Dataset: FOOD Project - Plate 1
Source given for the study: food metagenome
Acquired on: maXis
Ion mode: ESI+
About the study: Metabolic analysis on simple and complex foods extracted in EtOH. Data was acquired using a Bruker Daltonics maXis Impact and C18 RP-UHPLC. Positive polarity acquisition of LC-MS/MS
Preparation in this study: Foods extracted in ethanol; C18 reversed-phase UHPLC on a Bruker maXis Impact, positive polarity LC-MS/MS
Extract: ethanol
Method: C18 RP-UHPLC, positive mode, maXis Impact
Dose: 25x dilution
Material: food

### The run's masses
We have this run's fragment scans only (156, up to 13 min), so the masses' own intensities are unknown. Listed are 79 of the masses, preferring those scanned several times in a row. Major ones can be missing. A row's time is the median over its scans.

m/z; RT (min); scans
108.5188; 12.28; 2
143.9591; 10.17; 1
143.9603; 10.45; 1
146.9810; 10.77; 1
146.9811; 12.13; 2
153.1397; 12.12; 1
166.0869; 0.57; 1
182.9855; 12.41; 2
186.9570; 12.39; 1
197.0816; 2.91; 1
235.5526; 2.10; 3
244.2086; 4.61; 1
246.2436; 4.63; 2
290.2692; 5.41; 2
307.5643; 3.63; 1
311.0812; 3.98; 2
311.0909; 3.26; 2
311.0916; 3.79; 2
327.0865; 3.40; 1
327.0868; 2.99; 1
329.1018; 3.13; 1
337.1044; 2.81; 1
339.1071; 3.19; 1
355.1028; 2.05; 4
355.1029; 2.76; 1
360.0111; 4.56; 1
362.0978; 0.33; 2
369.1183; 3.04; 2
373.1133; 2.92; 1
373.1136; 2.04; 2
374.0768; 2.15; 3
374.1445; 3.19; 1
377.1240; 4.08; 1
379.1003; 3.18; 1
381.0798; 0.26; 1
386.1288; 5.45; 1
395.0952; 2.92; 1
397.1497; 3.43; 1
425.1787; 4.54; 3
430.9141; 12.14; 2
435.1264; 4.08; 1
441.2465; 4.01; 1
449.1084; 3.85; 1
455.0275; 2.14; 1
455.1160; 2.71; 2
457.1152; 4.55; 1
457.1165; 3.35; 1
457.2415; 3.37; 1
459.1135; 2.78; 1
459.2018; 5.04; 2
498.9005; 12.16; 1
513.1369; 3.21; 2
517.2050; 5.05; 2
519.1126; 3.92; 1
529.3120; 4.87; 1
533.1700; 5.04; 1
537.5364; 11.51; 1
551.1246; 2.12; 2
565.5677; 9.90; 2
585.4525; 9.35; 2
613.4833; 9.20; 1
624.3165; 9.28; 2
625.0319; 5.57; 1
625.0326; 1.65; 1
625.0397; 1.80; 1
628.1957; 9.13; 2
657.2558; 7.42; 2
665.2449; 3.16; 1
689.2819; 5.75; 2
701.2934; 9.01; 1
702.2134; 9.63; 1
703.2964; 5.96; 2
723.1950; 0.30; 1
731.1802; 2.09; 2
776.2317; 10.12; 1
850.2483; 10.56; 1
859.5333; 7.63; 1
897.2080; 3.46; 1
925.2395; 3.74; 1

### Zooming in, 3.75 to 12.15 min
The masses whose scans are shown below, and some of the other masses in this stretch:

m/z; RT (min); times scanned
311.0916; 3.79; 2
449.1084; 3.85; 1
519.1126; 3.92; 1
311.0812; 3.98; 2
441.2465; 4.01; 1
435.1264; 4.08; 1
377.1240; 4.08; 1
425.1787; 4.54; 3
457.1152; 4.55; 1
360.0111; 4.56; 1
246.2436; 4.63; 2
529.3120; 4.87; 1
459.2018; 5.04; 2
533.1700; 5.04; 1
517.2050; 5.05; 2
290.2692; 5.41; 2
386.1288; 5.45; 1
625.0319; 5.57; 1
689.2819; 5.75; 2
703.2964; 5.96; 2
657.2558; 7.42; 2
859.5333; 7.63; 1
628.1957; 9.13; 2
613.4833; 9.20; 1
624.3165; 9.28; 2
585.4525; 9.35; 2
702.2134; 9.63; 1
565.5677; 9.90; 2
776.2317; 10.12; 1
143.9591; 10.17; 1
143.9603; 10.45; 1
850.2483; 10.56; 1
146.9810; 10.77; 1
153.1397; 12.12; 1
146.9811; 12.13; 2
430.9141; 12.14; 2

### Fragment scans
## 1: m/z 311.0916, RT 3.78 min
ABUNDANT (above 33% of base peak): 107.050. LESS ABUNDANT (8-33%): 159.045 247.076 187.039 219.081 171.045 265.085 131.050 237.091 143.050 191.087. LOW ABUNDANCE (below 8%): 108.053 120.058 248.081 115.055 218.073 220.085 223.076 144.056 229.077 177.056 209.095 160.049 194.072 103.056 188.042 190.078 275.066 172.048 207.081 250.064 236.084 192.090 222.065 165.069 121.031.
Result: C18H15O5+; most likely C18H14O5 as [M+H]+. No structure assigned. Estimated probability 0.80.
Fragment ions:
107.050: C7H7O+
115.055: C9H7+
131.050: C9H7O+
143.050: C10H7O+
159.045: C10H7O2+
171.045: C11H7O2+
187.039: C11H7O3+
191.087: C15H11+
219.081: C16H11O+ (loss of C2H4O4)
237.091: C16H13O2+ (loss of C2H2O3)
247.076: C17H11O2+ (loss of CH2O2 + H2O)
265.085: C17H13O3+ (loss of CH2O2)

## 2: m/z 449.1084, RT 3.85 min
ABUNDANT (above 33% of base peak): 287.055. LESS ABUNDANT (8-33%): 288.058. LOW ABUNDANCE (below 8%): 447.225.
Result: The ion is C21H21O11+. Estimated probability 1.00. Class: Flavonoids.
Fragment ions:
287.055: C15H11O6+

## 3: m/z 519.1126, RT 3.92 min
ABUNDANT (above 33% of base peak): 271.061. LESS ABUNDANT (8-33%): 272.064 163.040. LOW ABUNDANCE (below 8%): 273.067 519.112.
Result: [M+H]+ of C24H22O13; probably O=C(O)CC(=O)OCC1OC(Oc2cc(O)c3c(=O)cc(-c4ccc(O)cc4)oc3c2)C(O)C(O)C1O or a near isomer. Estimated probability 0.82.
Fragment ions:
271.061: C15H11O5+
519.112: C24H23O13+ (precursor)

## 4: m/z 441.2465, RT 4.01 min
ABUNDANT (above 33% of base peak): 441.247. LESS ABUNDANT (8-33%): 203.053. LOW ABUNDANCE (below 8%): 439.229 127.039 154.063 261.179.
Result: Best ion formula, uncertain: C21H38NaO8+. A better scan would help confirm this. Estimated probability 0.61.
Fragment ions:
127.039: C6H7O3+
154.063: C8H10O3+•
203.053: C6H12NaO6+
441.247: C21H38NaO8+ (precursor)
Structure candidates for C21H38O8 [M+Na]+, most likely first:
6% C=CC(C)(O)CCC=C(C)CCC(O)C(C)(C)OC1OC(CO)C(O)C(O)C1O
4% C=CC(C)(O)CCC(C)=CCCC(O)C(C)(C)OC1OC(CO)C(O)C(O)C1O
90% none of these

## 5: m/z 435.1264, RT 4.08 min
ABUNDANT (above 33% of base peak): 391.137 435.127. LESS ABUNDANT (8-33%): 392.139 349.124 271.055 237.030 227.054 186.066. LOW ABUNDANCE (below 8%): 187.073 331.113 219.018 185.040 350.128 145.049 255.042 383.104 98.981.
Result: C19H24NaO10+; most likely C19H24O10 as [M+Na]+. No structure assigned. Estimated probability 0.97.
Fragment ions:
145.049: C6H9O4+
187.073: C10H12NaO2+
331.113: C16H20NaO6+
349.124: C16H22NaO7+ (loss of C3H2O3)
391.137: C18H24NaO8+ (loss of CO2)
435.127: C19H24NaO10+ (precursor)
Structure candidates for C19H24O10 [M+Na]+, most likely first:
34% C=CCc1ccc(OC2OC(COC(=O)CC(=O)O)C(O)C(O)C2O)c(OC)c1
66% none of these

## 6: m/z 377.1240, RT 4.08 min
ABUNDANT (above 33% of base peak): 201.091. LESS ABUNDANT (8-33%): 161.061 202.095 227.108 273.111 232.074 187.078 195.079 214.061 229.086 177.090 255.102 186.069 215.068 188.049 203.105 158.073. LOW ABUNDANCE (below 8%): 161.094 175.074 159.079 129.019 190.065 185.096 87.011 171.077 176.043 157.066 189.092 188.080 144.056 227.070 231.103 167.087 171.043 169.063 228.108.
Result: C19H21O8+; most likely C19H20O8 as [M+H]+. No structure assigned. Estimated probability 0.76.
Fragment ions:
129.019: C5H5O4+
157.066: C11H9O+
161.061: C10H9O2+
177.090: C11H13O2+
185.096: C13H13O+
189.092: C12H13O2+
201.091: C13H13O2+
214.061: C13H10O3+•
227.070: C14H11O3+
227.108: C15H15O2+
229.086: C14H13O3+
231.103: C14H15O3+
232.074: C13H12O4+•
255.102: C16H15O3+

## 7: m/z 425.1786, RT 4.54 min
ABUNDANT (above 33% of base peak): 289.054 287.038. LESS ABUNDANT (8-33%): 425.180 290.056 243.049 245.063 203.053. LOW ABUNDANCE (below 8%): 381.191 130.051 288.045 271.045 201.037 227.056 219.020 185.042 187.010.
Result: C19H30NaO9+; most likely C19H30O9 as [M+Na]+. No structure assigned. Estimated probability 0.97.
Fragment ions:
203.053: C6H12NaO6+
243.049: C10H11O7+
245.063: C8H14NaO7+
287.038: C9H12NaO9+
289.054: C9H14NaO9+
381.191: C18H30NaO7+ (loss of CO2)
425.180: C19H30NaO9+ (precursor)
Structure candidates for C19H30O9 [M+Na]+, most likely first:
49% C=CC(C)(CCC=C(C)C)OC1OC(COC(=O)CC(=O)O)C(O)C(O)C1O
18% CC(C)=CCCC(C)=CCOC1OC(COC(=O)CC(=O)O)C(O)C(O)C1O
33% none of these

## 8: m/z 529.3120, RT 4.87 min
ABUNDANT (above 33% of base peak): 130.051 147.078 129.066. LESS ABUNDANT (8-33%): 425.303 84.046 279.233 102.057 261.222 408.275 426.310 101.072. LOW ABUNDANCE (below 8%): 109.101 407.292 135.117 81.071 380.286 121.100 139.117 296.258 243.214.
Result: Best ion formula, uncertain: C26H45N2O9+.

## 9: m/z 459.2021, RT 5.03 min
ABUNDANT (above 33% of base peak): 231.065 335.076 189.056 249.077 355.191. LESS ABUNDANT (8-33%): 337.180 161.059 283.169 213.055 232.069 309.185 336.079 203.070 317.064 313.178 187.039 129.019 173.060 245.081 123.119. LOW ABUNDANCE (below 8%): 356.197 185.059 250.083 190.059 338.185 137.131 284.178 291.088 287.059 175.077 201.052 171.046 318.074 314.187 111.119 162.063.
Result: Best ion formula, uncertain: C25H31O8+. Estimated probability 0.53.
Fragment ions:
129.019: C5H5O4+
161.059: C10H9O2+
173.060: C11H9O2+
187.039: C11H7O3+
189.056: C11H9O3+
203.070: C12H11O3+
213.055: C13H9O3+
231.065: C13H11O4+
245.081: C14H13O4+
249.077: C13H13O5+
283.169: C19H23O2+
291.088: C15H15O6+
309.185: C21H25O2+
313.178: C20H25O3+
317.064: C16H13O7+
335.076: C16H15O8+
337.180: C22H25O3+
355.191: C22H27O4+

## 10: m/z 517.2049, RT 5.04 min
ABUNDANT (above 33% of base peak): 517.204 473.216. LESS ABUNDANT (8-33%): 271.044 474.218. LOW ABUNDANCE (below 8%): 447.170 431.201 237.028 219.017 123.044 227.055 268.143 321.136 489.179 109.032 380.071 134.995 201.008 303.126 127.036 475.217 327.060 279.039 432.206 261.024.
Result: C25H34NaO10+; most likely C25H34O10 as [M+Na]+. No structure assigned. Estimated probability 0.88.
Fragment ions:
123.044: C7H7O2+
127.036: C4H8NaO3+
227.055: C10H11O6+
261.024: C9H9O9+
473.216: C24H34NaO8+ (loss of CO2)
517.204: C25H34NaO10+ (precursor)

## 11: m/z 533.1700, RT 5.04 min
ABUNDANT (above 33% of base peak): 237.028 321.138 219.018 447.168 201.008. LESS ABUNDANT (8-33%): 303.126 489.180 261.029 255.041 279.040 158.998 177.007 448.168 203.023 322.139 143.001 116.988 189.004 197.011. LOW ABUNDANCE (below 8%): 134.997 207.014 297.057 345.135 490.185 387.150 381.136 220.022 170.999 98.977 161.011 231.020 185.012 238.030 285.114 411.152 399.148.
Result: Mass differences fit CO2 to 489.180, C3H2O3 to 447.168.

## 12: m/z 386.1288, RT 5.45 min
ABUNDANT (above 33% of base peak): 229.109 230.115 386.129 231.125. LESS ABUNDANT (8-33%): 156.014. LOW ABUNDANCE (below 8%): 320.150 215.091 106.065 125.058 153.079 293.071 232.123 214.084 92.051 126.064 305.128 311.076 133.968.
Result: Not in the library, but it fragments like Sulfapyrazole (Cc1cc(NS(=O)(=O)c2ccc(N)cc2)n(-c2ccccc2)n1) offset by +57.0215 = +C2H3NO. (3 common, 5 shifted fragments) That gives C18H19N5O3S ([M+H]+). The scaffold is a hypothesis.
Fragment ions:
106.065: C7H8N+
229.109: C12H13N4O+
230.115: C12H14N4O+•
231.125: C12H15N4O+
293.071: C12H13N4O3S+ (loss of C6H7N)
386.129: C18H20N5O3S+ (precursor)

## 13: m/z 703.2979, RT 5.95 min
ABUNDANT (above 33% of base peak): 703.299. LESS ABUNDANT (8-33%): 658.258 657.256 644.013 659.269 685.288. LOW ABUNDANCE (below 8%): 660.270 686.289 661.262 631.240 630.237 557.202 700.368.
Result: Mass differences fit H2O to 685.288, C2H6O to 657.256.

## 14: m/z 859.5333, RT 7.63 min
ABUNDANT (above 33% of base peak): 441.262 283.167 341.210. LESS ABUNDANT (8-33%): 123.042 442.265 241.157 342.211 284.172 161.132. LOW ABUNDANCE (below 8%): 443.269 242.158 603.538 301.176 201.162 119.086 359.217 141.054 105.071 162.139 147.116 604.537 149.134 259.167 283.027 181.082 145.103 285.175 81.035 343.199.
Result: Best ion formula, uncertain: C50H76NaO10+. Estimated probability 0.80.
Fragment ions:
123.042: C5H8NaO2+
161.132: C12H17+
283.167: C17H24NaO2+

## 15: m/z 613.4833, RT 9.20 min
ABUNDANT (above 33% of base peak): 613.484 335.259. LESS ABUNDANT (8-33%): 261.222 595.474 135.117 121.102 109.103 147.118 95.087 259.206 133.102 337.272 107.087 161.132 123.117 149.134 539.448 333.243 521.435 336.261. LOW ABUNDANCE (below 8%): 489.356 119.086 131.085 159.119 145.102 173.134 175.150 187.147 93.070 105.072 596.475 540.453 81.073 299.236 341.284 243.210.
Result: C39H65O5+; most likely C39H64O5 as [M+H]+. No structure assigned. Estimated probability 0.95.
Fragment ions:
93.070: C7H9+
119.086: C9H11+
121.102: C9H13+
123.117: C9H15+
131.085: C10H11+
135.117: C10H15+
145.102: C11H13+
147.118: C11H15+
149.134: C11H17+
161.132: C12H17+
173.134: C13H17+
243.210: C18H27+
259.206: C18H27O+
261.222: C18H29O+
299.236: C21H31O+
333.243: C21H33O3+
335.259: C21H35O3+
337.272: C21H37O3+
341.284: C24H37O+
489.356: C30H49O5+
521.435: C36H57O2+ (loss of C3H8O3)
539.448: C36H59O3+ (loss of C3H6O2)
540.453: C36H60O3+•
595.474: C39H63O4+ (loss of H2O)
613.484: C39H65O5+ (precursor)

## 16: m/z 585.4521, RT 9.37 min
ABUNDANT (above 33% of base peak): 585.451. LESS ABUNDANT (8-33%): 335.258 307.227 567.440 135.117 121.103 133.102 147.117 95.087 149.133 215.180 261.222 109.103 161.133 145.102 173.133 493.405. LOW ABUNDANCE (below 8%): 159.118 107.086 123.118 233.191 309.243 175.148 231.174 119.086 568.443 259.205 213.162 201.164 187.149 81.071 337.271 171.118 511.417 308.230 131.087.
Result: The ion is C37H61O5+. Estimated probability 1.00.
Fragment ions:
81.071: C6H9+
107.086: C8H11+
119.086: C9H11+
123.118: C9H15+
131.087: C10H11+
133.102: C10H13+
135.117: C10H15+
145.102: C11H13+
147.117: C11H15+
149.133: C11H17+
159.118: C12H15+
161.133: C12H17+
171.118: C13H15+
173.133: C13H17+
175.148: C13H19+
187.149: C14H19+
201.164: C15H21+
215.180: C16H23+
231.174: C16H23O+
233.191: C16H25O+
259.205: C18H27O+
261.222: C18H29O+
307.227: C19H31O3+
309.243: C19H33O3+
335.258: C21H35O3+
493.405: C34H53O2+ (loss of C3H8O3)
511.417: C34H55O3+ (loss of C3H6O2)
567.440: C37H59O4+ (loss of H2O)
585.451: C37H61O5+ (precursor)

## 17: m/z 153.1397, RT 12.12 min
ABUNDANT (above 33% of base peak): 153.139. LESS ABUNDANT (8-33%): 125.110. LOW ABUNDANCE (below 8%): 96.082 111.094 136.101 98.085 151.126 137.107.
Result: Best ion formula, uncertain: C9H17N2+. A better scan would help confirm this.

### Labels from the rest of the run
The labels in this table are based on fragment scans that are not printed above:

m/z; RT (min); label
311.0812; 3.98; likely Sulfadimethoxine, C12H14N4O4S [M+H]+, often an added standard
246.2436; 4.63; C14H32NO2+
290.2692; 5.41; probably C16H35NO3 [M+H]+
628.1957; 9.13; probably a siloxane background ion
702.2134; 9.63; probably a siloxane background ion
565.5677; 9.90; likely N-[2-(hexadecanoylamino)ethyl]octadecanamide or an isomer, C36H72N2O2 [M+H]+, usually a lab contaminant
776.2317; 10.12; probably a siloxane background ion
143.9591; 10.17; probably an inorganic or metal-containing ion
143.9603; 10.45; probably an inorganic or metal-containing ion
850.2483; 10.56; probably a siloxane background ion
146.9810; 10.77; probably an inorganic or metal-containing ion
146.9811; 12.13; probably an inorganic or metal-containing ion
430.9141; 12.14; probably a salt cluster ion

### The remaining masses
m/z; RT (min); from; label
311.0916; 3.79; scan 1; probably C18H14O5 [M+H]+
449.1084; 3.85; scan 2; C21H21O11+
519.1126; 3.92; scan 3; likely O=C(O)CC(=O)OCC1OC(Oc2cc(O)c3c(=O)cc(-c4ccc(O)cc4)oc3c2)C(O)C(O)C1O or an isomer, C24H22O13 [M+H]+
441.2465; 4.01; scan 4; tentatively C21H38NaO8+
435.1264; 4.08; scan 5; probably C19H24O10 [M+Na]+
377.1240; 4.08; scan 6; probably C19H20O8 [M+H]+
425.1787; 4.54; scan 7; probably C19H30O9 [M+Na]+
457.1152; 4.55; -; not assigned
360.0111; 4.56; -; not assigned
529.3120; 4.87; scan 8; tentatively C26H45N2O9+
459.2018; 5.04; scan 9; tentatively C25H31O8+
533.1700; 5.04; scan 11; not assigned
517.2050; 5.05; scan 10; probably C25H34O10 [M+Na]+
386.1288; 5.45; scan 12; probably C18H19N5O3S [M+H]+
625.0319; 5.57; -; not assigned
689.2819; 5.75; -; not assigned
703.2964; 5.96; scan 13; not assigned
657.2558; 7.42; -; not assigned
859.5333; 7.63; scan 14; tentatively C50H76NaO10+
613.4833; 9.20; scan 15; probably C39H64O5 [M+H]+
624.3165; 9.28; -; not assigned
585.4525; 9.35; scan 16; C37H61O5+
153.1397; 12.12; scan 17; tentatively C9H17N2+